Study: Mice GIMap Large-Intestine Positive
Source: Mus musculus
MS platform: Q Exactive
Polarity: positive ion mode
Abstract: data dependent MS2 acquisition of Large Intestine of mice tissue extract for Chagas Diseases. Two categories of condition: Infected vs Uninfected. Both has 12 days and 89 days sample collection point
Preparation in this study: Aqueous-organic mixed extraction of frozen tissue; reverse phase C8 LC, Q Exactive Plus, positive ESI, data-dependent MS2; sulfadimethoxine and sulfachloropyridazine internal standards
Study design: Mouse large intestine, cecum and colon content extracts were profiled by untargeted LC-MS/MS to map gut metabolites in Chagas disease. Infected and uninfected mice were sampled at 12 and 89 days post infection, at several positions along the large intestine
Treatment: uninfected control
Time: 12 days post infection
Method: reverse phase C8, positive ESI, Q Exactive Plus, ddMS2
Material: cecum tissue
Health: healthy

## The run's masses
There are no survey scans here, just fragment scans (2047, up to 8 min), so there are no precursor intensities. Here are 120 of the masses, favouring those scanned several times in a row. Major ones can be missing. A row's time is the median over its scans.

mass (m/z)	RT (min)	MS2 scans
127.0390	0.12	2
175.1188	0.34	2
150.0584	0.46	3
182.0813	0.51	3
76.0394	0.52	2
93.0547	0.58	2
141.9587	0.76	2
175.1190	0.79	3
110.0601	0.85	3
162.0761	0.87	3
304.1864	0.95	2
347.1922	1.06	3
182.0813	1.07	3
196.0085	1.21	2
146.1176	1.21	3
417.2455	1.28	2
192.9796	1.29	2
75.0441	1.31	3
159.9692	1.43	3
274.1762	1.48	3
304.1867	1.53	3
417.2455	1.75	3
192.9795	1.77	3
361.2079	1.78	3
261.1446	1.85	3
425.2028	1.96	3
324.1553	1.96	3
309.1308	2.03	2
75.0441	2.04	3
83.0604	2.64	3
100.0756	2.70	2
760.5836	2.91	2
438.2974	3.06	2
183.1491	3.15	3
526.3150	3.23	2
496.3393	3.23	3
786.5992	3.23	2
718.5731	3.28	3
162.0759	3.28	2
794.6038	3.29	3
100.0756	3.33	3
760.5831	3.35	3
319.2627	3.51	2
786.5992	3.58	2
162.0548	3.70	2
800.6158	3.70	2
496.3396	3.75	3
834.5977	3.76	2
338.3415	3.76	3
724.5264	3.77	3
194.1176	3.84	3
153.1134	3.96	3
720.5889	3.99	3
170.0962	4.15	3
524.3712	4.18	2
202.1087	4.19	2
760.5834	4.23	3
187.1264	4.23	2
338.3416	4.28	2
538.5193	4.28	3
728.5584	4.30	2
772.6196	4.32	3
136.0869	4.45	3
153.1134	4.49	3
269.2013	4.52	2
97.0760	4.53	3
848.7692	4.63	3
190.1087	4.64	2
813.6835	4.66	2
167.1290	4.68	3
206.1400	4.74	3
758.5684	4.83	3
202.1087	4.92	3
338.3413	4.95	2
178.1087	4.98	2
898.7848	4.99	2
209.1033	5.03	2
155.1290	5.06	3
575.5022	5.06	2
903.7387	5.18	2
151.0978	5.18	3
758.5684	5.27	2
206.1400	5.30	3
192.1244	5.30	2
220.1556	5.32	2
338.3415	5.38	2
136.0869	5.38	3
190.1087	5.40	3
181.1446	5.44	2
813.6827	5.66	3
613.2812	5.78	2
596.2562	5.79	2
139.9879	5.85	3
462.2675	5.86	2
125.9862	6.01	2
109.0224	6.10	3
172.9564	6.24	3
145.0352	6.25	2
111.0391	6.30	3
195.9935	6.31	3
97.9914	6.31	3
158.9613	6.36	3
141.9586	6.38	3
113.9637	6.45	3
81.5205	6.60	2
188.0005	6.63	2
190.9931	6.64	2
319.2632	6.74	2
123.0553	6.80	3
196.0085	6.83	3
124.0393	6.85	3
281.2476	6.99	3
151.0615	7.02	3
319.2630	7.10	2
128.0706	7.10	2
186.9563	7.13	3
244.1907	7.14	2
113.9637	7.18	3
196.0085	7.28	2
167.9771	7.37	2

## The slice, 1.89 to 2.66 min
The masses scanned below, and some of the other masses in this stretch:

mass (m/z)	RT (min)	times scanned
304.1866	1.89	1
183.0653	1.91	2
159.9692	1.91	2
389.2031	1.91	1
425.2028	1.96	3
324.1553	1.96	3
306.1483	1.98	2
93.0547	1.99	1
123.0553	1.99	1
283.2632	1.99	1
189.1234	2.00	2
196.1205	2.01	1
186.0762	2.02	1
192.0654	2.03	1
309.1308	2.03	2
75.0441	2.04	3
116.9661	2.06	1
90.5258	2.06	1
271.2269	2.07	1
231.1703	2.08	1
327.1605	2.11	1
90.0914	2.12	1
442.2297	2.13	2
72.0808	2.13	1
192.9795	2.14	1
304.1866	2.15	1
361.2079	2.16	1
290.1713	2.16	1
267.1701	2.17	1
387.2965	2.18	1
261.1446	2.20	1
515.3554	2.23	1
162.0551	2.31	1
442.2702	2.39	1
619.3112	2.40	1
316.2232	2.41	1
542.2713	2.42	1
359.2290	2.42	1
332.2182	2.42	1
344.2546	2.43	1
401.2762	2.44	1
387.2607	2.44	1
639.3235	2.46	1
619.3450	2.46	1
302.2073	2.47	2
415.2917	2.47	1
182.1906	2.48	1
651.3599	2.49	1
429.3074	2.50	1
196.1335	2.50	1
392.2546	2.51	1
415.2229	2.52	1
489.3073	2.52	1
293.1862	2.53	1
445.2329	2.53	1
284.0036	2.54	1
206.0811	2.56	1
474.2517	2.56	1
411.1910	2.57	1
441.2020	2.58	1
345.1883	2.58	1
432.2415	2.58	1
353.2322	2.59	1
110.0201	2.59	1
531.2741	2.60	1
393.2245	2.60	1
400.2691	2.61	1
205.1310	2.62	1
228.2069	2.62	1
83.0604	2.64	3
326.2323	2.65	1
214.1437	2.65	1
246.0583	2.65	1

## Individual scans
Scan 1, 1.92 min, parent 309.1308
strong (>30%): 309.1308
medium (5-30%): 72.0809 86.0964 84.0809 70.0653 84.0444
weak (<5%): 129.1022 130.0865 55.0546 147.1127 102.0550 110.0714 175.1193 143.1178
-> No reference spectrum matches. Tentative formulas, best first: C12H17N6O4+, score 0.40. Fragments with one fitting formula: 147.1127 C6H15N2O2+, 143.1178 C7H15N2O+, 130.0865 C6H12NO2+, 129.1022 C6H13N2O+, 110.0714 C5H8N3+, 102.0550 C4H8NO2+, 86.0964 C5H12N+, 84.0809 C5H10N+, 84.0444 C4H6NO+, 72.0809 C4H10N+, 70.0653 C4H8N+, 55.0546 C4H7+. Often a marker: 86.0964 (leucine or isoleucine immonium), 84.0809 (lysine or pipecolate immonium), 84.0444 (glutamate or glutamine fragment); isomers are possible.

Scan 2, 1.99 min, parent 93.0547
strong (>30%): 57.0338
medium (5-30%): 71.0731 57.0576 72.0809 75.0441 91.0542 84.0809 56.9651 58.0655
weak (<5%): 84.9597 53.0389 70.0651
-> Likely Glycerol, OCC(O)CO (C3H8O3, [M+H]+).
Assigned peaks: 57.0338: C3H5O+; 75.0441: C3H7O2+
Chance of each structure for C3H8O3 [M+H]+: Glycerol, OCC(O)CO, p=0.80; other, p=0.20

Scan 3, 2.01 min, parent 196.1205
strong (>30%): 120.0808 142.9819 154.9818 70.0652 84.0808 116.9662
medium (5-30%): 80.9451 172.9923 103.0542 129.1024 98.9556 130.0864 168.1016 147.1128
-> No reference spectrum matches. Formula: undetermined. Fragments with one fitting formula: 130.0864 C6H12NO2+, 129.1024 C6H13N2O+, 120.0808 C8H10N+. Often a marker: 120.0808 (phenylalanine immonium); isomers are possible.

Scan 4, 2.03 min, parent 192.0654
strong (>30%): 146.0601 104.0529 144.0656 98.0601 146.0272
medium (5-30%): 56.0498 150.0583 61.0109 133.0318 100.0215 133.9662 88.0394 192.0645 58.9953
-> Tentatively 5-hydroxyindole-3-acetic acid, O=C(O)Cc1c[nH]c2ccc(O)cc12 or a related isomer (C10H9NO3, [M+H]+).

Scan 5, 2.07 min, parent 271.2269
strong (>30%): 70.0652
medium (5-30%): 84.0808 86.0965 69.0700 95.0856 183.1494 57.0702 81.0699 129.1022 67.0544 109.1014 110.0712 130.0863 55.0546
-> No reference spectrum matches. Formula: undetermined. Fragments with one fitting formula: 109.1014 C8H13+, 95.0856 C7H11+, 81.0699 C6H9+, 70.0652 C4H8N+, 69.0700 C5H9+, 67.0544 C5H7+, 57.0702 C4H9+, 55.0546 C4H7+. Often a marker: 70.0652 (proline immonium); isomers are possible.

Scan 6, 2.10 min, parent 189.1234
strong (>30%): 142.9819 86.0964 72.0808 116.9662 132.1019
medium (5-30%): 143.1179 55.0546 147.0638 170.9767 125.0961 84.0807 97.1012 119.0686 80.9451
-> Ion C8H17N2O3+, likely [M+H]+ of C8H16N2O3; structure open.
Assigned peaks: 55.0546: C4H7+; 72.0808: C4H10N+; 84.0807: C5H10N+; 86.0964: C5H12N+; 97.1012: C7H13+; 132.1019: C6H14NO2+; 143.1179: C7H15N2O+

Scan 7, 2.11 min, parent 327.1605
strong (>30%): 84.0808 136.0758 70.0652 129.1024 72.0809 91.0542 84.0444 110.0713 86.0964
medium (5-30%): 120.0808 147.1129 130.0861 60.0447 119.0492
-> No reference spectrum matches. Formula: undetermined. Fragments with one fitting formula: 147.1129 C6H15N2O2+, 129.1024 C6H13N2O+, 120.0808 C8H10N+, 110.0713 C5H8N3+, 91.0542 C7H7+, 86.0964 C5H12N+, 84.0808 C5H10N+, 84.0444 C4H6NO+, 72.0809 C4H10N+, 70.0652 C4H8N+, 60.0447 C2H6NO+. Often a marker: 120.0808 (phenylalanine immonium), 110.0713 (histidine immonium), 91.0542 (benzyl or tropylium); isomers are possible.

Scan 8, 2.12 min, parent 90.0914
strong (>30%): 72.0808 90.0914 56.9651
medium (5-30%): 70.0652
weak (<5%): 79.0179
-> Tentatively Dimethylethanolamine, CN(C)CCO or a related isomer (C4H11NO, [M+H]+).
Assigned peaks: 72.0808: C4H10N+; 90.0914: C4H12NO+ (precursor)
Chance of each structure for C4H11NO [M+H]+: Dimethylethanolamine, CN(C)CCO, p=0.49; other, p=0.51

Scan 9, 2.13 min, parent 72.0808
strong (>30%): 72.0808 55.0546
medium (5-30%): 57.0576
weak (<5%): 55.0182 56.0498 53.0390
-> Ion formula C4H10N+; adduct and structure open. Possibly formed in the source.
Assigned peaks: 55.0546: C4H7+; 56.0498: C3H6N+; 72.0808: C4H10N+ (precursor)

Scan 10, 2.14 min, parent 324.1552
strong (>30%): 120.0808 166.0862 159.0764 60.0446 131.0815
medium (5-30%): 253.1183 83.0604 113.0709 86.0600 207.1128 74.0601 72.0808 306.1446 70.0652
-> [M+H]+ of C15H21N3O5; probably Ala-Ser-Phe, CC(N)C(=O)NC(CO)C(=O)NC(Cc1ccccc1)C(=O)O or a near isomer.
Assigned peaks: 60.0446: C2H6NO+; 70.0652: C4H8N+; 72.0808: C4H10N+; 74.0601: C3H8NO+; 83.0604: C4H7N2+; 86.0600: C4H8NO+; 113.0709: C5H9N2O+; 120.0808: C8H10N+; 131.0815: C5H11N2O2+; 159.0764: C6H11N2O3+; 166.0862: C9H12NO2+; 207.1128: C11H15N2O2+; 253.1183: C12H17N2O4+; 306.1446: C15H20N3O4+

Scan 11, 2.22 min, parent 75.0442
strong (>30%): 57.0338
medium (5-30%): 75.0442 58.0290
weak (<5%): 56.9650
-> This mass peaks at the same time as that of scan 2, and together they fit one molecule, C3H8O3, as [M+H]+ there and [M+H-H2O]+ here. That would make the ion C3H7O2+.
Assigned peaks: 57.0338: C3H5O+; 75.0442: C3H7O2+ (precursor)
Chance of each structure: propionate, CCC(=O)O as [M+H]+, p=0.21; Reuterin, O=CCCO as [M+H]+, p=0.13; Hydroxyacetone, CC(=O)CO as [M+H]+, p=0.11; Glycerol, OCC(O)CO as [M+H-H2O]+, p=0.05; other, p=0.50

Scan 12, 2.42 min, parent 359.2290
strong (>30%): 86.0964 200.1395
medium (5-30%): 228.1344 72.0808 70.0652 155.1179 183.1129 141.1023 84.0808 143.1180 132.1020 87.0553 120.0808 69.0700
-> Ion C16H31N4O5+, likely [M+H]+ of C16H30N4O5; structure open. Class: Polypeptides.
Assigned peaks: 69.0700: C5H9+; 70.0652: C4H8N+; 72.0808: C4H10N+; 84.0808: C5H10N+; 86.0964: C5H12N+; 87.0553: C3H7N2O+; 120.0808: C8H10N+; 132.1020: C6H14NO2+; 141.1023: C7H13N2O+; 143.1180: C7H15N2O+; 155.1179: C8H15N2O+; 183.1129: C9H15N2O2+; 200.1395: C9H18N3O2+; 228.1344: C10H18N3O3+
Chance of each structure for C16H30N4O5 [M+H]+: Asn-Ile-Ile, CCC(C)C(NC(=O)C(NC(=O)C(N)CC(N)=O)C(C)CC)C(=O)O, p=0.10; Asn-Ile-Leu, CCC(C)C(NC(=O)C(N)CC(N)=O)C(=O)NC(CC(C)C)C(=O)O, p=0.04; Asn-Leu-Ile, CCC(C)C(NC(=O)C(CC(C)C)NC(=O)C(N)CC(N)=O)C(=O)O, p=0.04; other, p=0.82

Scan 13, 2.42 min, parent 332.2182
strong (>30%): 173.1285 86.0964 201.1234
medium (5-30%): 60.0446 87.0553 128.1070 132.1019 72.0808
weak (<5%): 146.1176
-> Ion C15H30N3O5+, likely [M+H]+ of C15H29N3O5; structure open.
Assigned peaks: 60.0446: C2H6NO+; 72.0808: C4H10N+; 86.0964: C5H12N+; 87.0553: C3H7N2O+; 128.1070: C7H14NO+; 132.1019: C6H14NO2+; 173.1285: C8H17N2O2+; 201.1234: C9H17N2O3+
Chance of each structure for C15H29N3O5 [M+H]+: Ser-Ile-Ile, CCC(C)C(NC(=O)C(NC(=O)C(N)CO)C(C)CC)C(=O)O, p=0.16; Ser-Ile-Leu, CCC(C)C(NC(=O)C(N)CO)C(=O)NC(CC(C)C)C(=O)O, p=0.10; Ser-Leu-Leu, CC(C)CC(NC(=O)C(CC(C)C)NC(=O)C(N)CO)C(=O)O, p=0.04; Ser-Leu-Ile, CCC(C)C(NC(=O)C(CC(C)C)NC(=O)C(N)CO)C(=O)O, p=0.04; other, p=0.66

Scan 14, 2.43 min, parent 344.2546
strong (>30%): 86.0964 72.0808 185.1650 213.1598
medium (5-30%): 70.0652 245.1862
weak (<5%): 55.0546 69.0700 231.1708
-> Ion C17H34N3O4+, likely [M+H]+ of C17H33N3O4; structure open. Class: Polypeptides.
Assigned peaks: 55.0546: C4H7+; 70.0652: C4H8N+; 72.0808: C4H10N+; 86.0964: C5H12N+; 185.1650: C10H21N2O+; 213.1598: C11H21N2O2+; 245.1862: C12H25N2O3+
Chance of each structure for C17H33N3O4 [M+H]+: Val-Ile-Ile, CCC(C)C(NC(=O)C(NC(=O)C(N)C(C)C)C(C)CC)C(=O)O, p=0.06; Val-Ile-Leu, CCC(C)C(NC(=O)C(N)C(C)C)C(=O)NC(CC(C)C)C(=O)O, p=0.04; Val-Leu-Ile, CCC(C)C(NC(=O)C(CC(C)C)NC(=O)C(N)C(C)C)C(=O)O, p=0.03; other, p=0.87

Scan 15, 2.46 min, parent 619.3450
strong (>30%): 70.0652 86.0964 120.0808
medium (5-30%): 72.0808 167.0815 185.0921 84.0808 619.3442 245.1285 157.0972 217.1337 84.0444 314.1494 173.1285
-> Ion C30H47N6O8+, likely [M+H]+ of C30H46N6O8; structure open.
Assigned peaks: 70.0652: C4H8N+; 72.0808: C4H10N+; 84.0444: C4H6NO+; 84.0808: C5H10N+; 86.0964: C5H12N+; 120.0808: C8H10N+; 157.0972: C7H13N2O2+; 167.0815: C8H11N2O2+; 173.1285: C8H17N2O2+; 185.0921: C8H13N2O3+; 217.1337: C13H17N2O+; 245.1285: C14H17N2O2+; 314.1494: C17H20N3O3+; 619.3442: C30H47N6O8+ (precursor)
Chance of each structure for C30H46N6O8 [M+H]+: CC(C)CC(NC(=O)C(CO)NC(=O)C1CCCN1C(=O)C(N)Cc1ccccc1)C(=O)NC(C(=O)NCC(=O)O)C(C)C (in silico), p=0.10; CCC(C)C(NC(=O)C(CO)NC(=O)C1CCCN1C(=O)C(N)Cc1ccccc1)C(=O)NC(C(=O)NCC(=O)O)C(C)C (in silico), p=0.03; other, p=0.87

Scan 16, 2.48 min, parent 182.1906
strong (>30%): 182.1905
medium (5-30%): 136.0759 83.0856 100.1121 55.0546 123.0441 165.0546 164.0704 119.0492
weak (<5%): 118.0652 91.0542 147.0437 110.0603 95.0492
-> Ion formula C12H24N+; adduct and structure open.

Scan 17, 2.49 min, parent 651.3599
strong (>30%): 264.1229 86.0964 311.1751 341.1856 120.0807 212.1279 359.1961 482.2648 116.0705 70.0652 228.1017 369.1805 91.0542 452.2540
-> Best ion formula, uncertain: C32H51N4O10+.
Assigned peaks: 70.0652: C4H8N+; 86.0964: C5H12N+; 91.0542: C7H7+; 116.0705: C5H10NO2+; 120.0807: C8H10N+; 212.1279: C11H18NO3+; 228.1017: C14H14NO2+; 264.1229: C14H18NO4+; 311.1751: C19H23N2O2+; 341.1856: C20H25N2O3+; 359.1961: C20H27N2O4+; 369.1805: C21H25N2O4+; 482.2648: C29H38O6+•

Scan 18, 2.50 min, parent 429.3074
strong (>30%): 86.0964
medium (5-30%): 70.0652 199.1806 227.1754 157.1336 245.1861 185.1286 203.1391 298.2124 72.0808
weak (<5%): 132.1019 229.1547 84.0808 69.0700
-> Ion C21H41N4O5+, likely [M+H]+ of C21H40N4O5; structure open.
Assigned peaks: 70.0652: C4H8N+; 72.0808: C4H10N+; 86.0964: C5H12N+; 132.1019: C6H14NO2+; 157.1336: C8H17N2O+; 185.1286: C9H17N2O2+; 199.1806: C11H23N2O+; 203.1391: C9H19N2O3+; 227.1754: C12H23N2O2+; 245.1861: C12H25N2O3+; 298.2124: C15H28N3O3+

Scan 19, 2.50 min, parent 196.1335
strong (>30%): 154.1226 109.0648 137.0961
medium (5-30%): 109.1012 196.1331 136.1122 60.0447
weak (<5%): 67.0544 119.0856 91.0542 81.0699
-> Ion formula C11H18NO2+; adduct and structure open.
Assigned peaks: 60.0447: C2H6NO+; 67.0544: C5H7+; 109.0648: C7H9O+; 109.1012: C8H13+; 119.0856: C9H11+; 136.1122: C9H14N+; 137.0961: C9H13O+; 154.1226: C9H16NO+; 196.1331: C11H18NO2+ (precursor)

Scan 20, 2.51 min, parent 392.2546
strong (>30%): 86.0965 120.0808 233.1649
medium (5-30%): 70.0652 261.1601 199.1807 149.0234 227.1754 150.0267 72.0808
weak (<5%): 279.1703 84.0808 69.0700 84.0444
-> Ion C21H34N3O4+, likely [M+H]+ of C21H33N3O4; structure open.
Assigned peaks: 69.0700: C5H9+; 70.0652: C4H8N+; 72.0808: C4H10N+; 84.0808: C5H10N+; 86.0965: C5H12N+; 120.0808: C8H10N+; 149.0234: C8H5O3+; 199.1807: C11H23N2O+; 227.1754: C12H23N2O2+; 233.1649: C14H21N2O+; 261.1601: C15H21N2O2+; 279.1703: C15H23N2O3+
Chance of each structure for C21H33N3O4 [M+H]+: Ile-Phe-Ile, CCC(C)C(N)C(=O)NC(Cc1ccccc1)C(=O)NC(C(=O)O)C(C)CC, p=0.09; Leu-Phe-Ile, CCC(C)C(NC(=O)C(Cc1ccccc1)NC(=O)C(N)CC(C)C)C(=O)O, p=0.07; Leu-Phe-Leu, CC(C)CC(N)C(=O)NC(Cc1ccccc1)C(=O)NC(CC(C)C)C(=O)O, p=0.05; Ile-Phe-Leu, CCC(C)C(N)C(=O)NC(Cc1ccccc1)C(=O)NC(CC(C)C)C(=O)O, p=0.03; other, p=0.76

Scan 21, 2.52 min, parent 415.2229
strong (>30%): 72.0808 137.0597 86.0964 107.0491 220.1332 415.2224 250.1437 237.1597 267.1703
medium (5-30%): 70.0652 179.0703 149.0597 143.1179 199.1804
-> Ion C23H31N2O5+, likely [M+H]+ of C23H30N2O5; structure open.
Assigned peaks: 70.0652: C4H8N+; 72.0808: C4H10N+; 86.0964: C5H12N+; 107.0491: C7H7O+; 137.0597: C8H9O2+; 143.1179: C7H15N2O+; 149.0597: C9H9O2+; 179.0703: C10H11O3+; 199.1804: C11H23N2O+; 220.1332: C13H18NO2+; 237.1597: C13H21N2O2+; 250.1437: C14H20NO3+; 267.1703: C14H23N2O3+; 415.2224: C23H31N2O5+ (precursor)
Chance of each structure for C23H30N2O5 [M+H]+: COc1cc(CCC(=O)NCCCCNC(=O)CCc2ccc(O)cc2)ccc1O (in silico), p=0.21; other, p=0.79

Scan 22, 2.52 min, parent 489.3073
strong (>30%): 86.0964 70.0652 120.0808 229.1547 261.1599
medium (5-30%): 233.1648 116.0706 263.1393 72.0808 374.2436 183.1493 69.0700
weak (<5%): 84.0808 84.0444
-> Ion C26H41N4O5+, likely [M+H]+ of C26H40N4O5; structure open.
Assigned peaks: 69.0700: C5H9+; 70.0652: C4H8N+; 72.0808: C4H10N+; 84.0444: C4H6NO+; 84.0808: C5H10N+; 86.0964: C5H12N+; 116.0706: C5H10NO2+; 120.0808: C8H10N+; 183.1493: C10H19N2O+; 229.1547: C11H21N2O3+; 233.1648: C14H21N2O+; 261.1599: C15H21N2O2+; 263.1393: C14H19N2O3+; 374.2436: C21H32N3O3+
Chance of each structure for C26H40N4O5 [M+H]+: CCC(C)C(N)C(=O)NC(Cc1ccccc1)C(=O)NC(C(=O)N1CCCC1C(=O)O)C(C)CC (in silico), p=0.09; CCC(C)C(N)C(=O)NC(Cc1ccccc1)C(=O)NC(CC(C)C)C(=O)N1CCCC1C(=O)O (in silico), p=0.03; CCC(C)C(NC(=O)C(Cc1ccccc1)NC(=O)C(N)CC(C)C)C(=O)N1CCCC1C(=O)O (in silico), p=0.03; other, p=0.85

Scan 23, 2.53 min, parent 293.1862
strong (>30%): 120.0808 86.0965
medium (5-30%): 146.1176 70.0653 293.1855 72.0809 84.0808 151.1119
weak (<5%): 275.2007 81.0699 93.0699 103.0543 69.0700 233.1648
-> Ion C16H25N2O3+, likely [M+H]+ of C16H24N2O3; structure open.
Assigned peaks: 69.0700: C5H9+; 70.0653: C4H8N+; 72.0809: C4H10N+; 81.0699: C6H9+; 84.0808: C5H10N+; 86.0965: C5H12N+; 93.0699: C7H9+; 103.0543: C8H7+; 120.0808: C8H10N+; 146.1176: C7H16NO2+; 151.1119: C10H15O+; 233.1648: C14H21N2O+; 293.1855: C16H25N2O3+ (precursor)
Chance of each structure for C16H24N2O3 [M+H]+: COC(=O)C(CC(C)C)NC(=O)C(N)Cc1ccccc1, p=0.46; COC(=O)C(Cc1ccccc1)NC(=O)C(N)CC(C)C, p=0.07; CCC(C)C(NC(=O)C(N)Cc1ccccc1)C(=O)OC (in silico), p=0.03; other, p=0.44

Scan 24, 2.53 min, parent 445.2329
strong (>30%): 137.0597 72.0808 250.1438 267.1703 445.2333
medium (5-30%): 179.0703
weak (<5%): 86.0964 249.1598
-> Tentatively JBIR-94, COc1cc(CCC(=O)NCCCCNC(=O)CCc2ccc(O)c(OC)c2)ccc1O (C24H32N2O6, [M+H]+).
Assigned peaks: 72.0808: C4H10N+; 86.0964: C5H12N+; 137.0597: C8H9O2+; 179.0703: C10H11O3+; 250.1438: C14H20NO3+; 267.1703: C14H23N2O3+; 445.2333: C24H33N2O6+ (precursor)
Chance of each structure for C24H32N2O6 [M+H]+: JBIR-94, COc1cc(CCC(=O)NCCCCNC(=O)CCc2ccc(O)c(OC)c2)ccc1O, p=0.69; other, p=0.31

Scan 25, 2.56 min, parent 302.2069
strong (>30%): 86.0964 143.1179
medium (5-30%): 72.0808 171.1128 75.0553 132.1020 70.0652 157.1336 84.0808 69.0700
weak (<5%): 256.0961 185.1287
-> Ion C14H28N3O4+, likely [M+H]+ of C14H27N3O4; structure open.
Assigned peaks: 69.0700: C5H9+; 70.0652: C4H8N+; 72.0808: C4H10N+; 75.0553: C2H7N2O+; 84.0808: C5H10N+; 86.0964: C5H12N+; 132.1020: C6H14NO2+; 143.1179: C7H15N2O+; 157.1336: C8H17N2O+; 171.1128: C8H15N2O2+
Chance of each structure for C14H27N3O4 [M+H]+: Ala-Val-Ile, CCC(C)C(NC(=O)C(NC(=O)C(C)N)C(C)C)C(=O)O, p=0.17; Ala-Val-Leu, CC(C)CC(NC(=O)C(NC(=O)C(C)N)C(C)C)C(=O)O, p=0.12; other, p=0.71

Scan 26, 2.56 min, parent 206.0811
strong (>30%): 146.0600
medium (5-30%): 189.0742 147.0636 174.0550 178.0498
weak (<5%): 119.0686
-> Ion C11H12NO3+, likely [M+H]+ of C11H11NO3; structure open.
Assigned peaks: 146.0600: C9H8NO+; 174.0550: C10H8NO2+; 178.0498: C9H8NO3+
Chance of each structure for C11H11NO3 [M+H]+: Methyl oxindole-3-acetate, COC(=O)CC1C(=O)Nc2ccccc21, p=0.40; other, p=0.60

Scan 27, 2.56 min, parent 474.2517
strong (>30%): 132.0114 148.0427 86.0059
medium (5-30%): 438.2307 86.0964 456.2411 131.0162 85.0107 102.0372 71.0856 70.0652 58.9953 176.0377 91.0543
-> Ion C23H40NO7S+, likely [M+H]+ of C23H39NO7S; structure open. Class: Carboxylic acids and derivatives.
Assigned peaks: 58.9953: C2H3S+; 70.0652: C4H8N+; 71.0856: C5H11+; 85.0107: C4H5S+; 86.0059: C3H4NS+; 86.0964: C5H12N+; 91.0543: C7H7+; 102.0372: C4H8NS+; 131.0162: C5H7O2S+; 132.0114: C4H6NO2S+; 148.0427: C5H10NO2S+; 176.0377: C6H10NO3S+; 438.2307: C23H36NO5S+; 456.2411: C23H38NO6S+

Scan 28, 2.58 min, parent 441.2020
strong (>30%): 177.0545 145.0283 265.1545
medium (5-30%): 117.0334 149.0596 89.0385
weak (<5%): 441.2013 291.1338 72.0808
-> Tentative: Diferuloyl putrescine (C24H28N2O6, [M+H]+), COc1cc(C=CC(=O)NCCCCNC(=O)C=Cc2ccc(O)c(OC)c2)ccc1O, or a close isomer.
Assigned peaks: 117.0334: C8H5O+; 145.0283: C9H5O2+; 149.0596: C9H9O2+; 177.0545: C10H9O3+; 265.1545: C14H21N2O3+; 291.1338: C15H19N2O4+; 441.2013: C24H29N2O6+ (precursor)

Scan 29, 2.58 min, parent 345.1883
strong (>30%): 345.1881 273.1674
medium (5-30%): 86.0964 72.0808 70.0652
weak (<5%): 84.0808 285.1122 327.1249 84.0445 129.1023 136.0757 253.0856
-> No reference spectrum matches. Formula: undetermined. Fragments with one fitting formula: 86.0964 C5H12N+, 84.0808 C5H10N+, 72.0808 C4H10N+, 70.0652 C4H8N+. Often a marker: 86.0964 (leucine or isoleucine immonium); isomers are possible.

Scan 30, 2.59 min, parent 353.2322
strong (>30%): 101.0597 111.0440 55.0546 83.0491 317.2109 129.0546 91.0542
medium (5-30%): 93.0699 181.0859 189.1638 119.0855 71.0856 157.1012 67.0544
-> Ion formula C20H33O5+; adduct and structure open.
Assigned peaks: 55.0546: C4H7+; 67.0544: C5H7+; 71.0856: C5H11+; 83.0491: C5H7O+; 91.0542: C7H7+; 93.0699: C7H9+; 101.0597: C5H9O2+; 111.0440: C6H7O2+; 119.0855: C9H11+; 129.0546: C6H9O3+; 157.1012: C12H13+; 181.0859: C10H13O3+; 189.1638: C14H21+; 317.2109: C20H29O3+

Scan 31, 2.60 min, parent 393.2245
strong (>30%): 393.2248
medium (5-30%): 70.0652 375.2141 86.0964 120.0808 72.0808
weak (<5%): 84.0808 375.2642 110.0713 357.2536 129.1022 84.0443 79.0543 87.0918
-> Formula C18H28N6O4 ([M+H]+), rings plus double bonds: 8. No structure assigned.
Assigned peaks: 70.0652: C4H8N+; 72.0808: C4H10N+; 79.0543: C6H7+; 84.0443: C4H6NO+; 84.0808: C5H10N+; 86.0964: C5H12N+; 87.0918: C4H11N2+; 110.0713: C5H8N3+; 120.0808: C8H10N+; 129.1022: C6H13N2O+; 375.2141: C18H27N6O3+; 393.2248: C18H29N6O4+ (precursor)

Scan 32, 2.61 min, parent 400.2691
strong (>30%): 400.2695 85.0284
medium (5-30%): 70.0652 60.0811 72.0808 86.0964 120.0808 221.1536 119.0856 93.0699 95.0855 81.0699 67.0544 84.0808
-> acylcarnitine; CAR 14:2;O2; C21H37NO6; [M+H]+. The places of the oxygens and of any double bond are not determined.
Assigned peaks: 60.0811: C3H10N+; 67.0544: C5H7+; 70.0652: C4H8N+; 72.0808: C4H10N+; 81.0699: C6H9+; 84.0808: C5H10N+; 85.0284: C4H5O2+; 86.0964: C5H12N+; 93.0699: C7H9+; 95.0855: C7H11+; 119.0856: C9H11+; 120.0808: C8H10N+; 221.1536: C14H21O2+; 400.2695: C21H38NO6+ (precursor)

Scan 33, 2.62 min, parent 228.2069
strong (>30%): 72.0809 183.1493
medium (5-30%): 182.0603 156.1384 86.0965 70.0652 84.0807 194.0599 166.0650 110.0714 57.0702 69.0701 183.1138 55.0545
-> Ion formula C12H26N3O+; adduct and structure open.
Assigned peaks: 55.0545: C4H7+; 57.0702: C4H9+; 69.0701: C5H9+; 70.0652: C4H8N+; 72.0809: C4H10N+; 84.0807: C5H10N+; 86.0965: C5H12N+; 110.0714: C5H8N3+; 156.1384: C9H18NO+; 183.1493: C10H19N2O+

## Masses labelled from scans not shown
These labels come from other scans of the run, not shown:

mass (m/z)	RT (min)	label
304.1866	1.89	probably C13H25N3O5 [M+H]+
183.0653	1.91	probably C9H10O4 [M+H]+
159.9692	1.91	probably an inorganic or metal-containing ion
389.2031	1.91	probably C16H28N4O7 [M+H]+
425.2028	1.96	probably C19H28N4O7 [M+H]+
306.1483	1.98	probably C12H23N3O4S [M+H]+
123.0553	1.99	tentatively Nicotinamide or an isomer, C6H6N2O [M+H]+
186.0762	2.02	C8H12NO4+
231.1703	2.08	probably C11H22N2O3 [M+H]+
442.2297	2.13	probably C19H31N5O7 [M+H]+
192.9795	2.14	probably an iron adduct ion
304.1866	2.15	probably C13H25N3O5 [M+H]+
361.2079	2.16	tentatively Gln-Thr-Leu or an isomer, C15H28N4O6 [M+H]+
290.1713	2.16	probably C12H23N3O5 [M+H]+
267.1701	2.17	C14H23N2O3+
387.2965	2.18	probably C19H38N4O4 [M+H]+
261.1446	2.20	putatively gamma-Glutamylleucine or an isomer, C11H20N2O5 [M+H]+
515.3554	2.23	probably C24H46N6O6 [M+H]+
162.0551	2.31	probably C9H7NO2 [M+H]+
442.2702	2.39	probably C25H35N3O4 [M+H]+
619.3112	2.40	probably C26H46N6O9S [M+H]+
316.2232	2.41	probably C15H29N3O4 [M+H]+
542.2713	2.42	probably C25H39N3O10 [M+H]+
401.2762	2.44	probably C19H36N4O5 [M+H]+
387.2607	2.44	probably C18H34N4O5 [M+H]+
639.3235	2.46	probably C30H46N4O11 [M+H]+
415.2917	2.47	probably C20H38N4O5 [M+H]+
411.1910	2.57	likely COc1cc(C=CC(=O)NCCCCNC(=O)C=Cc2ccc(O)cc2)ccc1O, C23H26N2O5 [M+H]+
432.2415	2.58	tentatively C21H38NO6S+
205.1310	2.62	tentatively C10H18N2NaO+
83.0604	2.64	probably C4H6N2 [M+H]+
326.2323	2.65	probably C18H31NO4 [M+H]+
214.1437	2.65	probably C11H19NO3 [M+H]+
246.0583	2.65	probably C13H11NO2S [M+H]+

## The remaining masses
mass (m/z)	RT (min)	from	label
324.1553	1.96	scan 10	likely Ala-Ser-Phe or an isomer, C15H21N3O5 [M+H]+
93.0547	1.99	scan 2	likely Glycerol, C3H8O3 [M+H]+
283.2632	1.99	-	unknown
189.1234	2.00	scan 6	probably C8H16N2O3 [M+H]+
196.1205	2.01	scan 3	unknown
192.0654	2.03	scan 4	tentatively 5-hydroxyindole-3-acetic acid or an isomer, C10H9NO3 [M+H]+
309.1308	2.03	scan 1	unknown
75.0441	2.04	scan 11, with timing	probably [M+H-H2O]+ of the molecule that gives 93.0547 (likely Glycerol)
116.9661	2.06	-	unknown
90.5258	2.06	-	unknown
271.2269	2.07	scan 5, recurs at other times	unknown (perhaps background, or a peak's tail)
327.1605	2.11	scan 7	unknown
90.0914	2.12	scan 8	tentatively Dimethylethanolamine or an isomer, C4H11NO [M+H]+
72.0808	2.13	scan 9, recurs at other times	C4H10N+ (perhaps background, or a peak's tail)
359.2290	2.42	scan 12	probably C16H30N4O5 [M+H]+
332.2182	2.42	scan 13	probably C15H29N3O5 [M+H]+
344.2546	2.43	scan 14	probably C17H33N3O4 [M+H]+
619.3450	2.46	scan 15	probably C30H46N6O8 [M+H]+
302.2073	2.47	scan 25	probably C14H27N3O4 [M+H]+
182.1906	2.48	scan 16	probably C12H24N+
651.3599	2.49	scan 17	tentatively C32H51N4O10+
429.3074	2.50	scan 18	probably C21H40N4O5 [M+H]+
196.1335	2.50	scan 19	C11H18NO2+
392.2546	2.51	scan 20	probably C21H33N3O4 [M+H]+
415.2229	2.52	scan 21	probably C23H30N2O5 [M+H]+
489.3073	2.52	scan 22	probably C26H40N4O5 [M+H]+
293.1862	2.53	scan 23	probably C16H24N2O3 [M+H]+
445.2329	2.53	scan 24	tentatively JBIR-94, C24H32N2O6 [M+H]+
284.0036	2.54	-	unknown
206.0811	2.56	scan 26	probably C11H11NO3 [M+H]+
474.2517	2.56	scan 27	probably C23H39NO7S [M+H]+
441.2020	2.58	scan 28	tentatively Diferuloyl putrescine or an isomer, C24H28N2O6 [M+H]+
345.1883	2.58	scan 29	unknown
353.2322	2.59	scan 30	C20H33O5+
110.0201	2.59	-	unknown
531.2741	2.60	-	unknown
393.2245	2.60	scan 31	probably C18H28N6O4 [M+H]+
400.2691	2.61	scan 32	CAR 14:2;O2, C21H37NO6 [M+H]+
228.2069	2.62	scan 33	C12H26N3O+

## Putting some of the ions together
- At 1.99 min, 2 masses probably come from one molecule, likely Glycerol (C3H8O3): 93.0547 [M+H]+ and 75.0441 [M+H-H2O]+.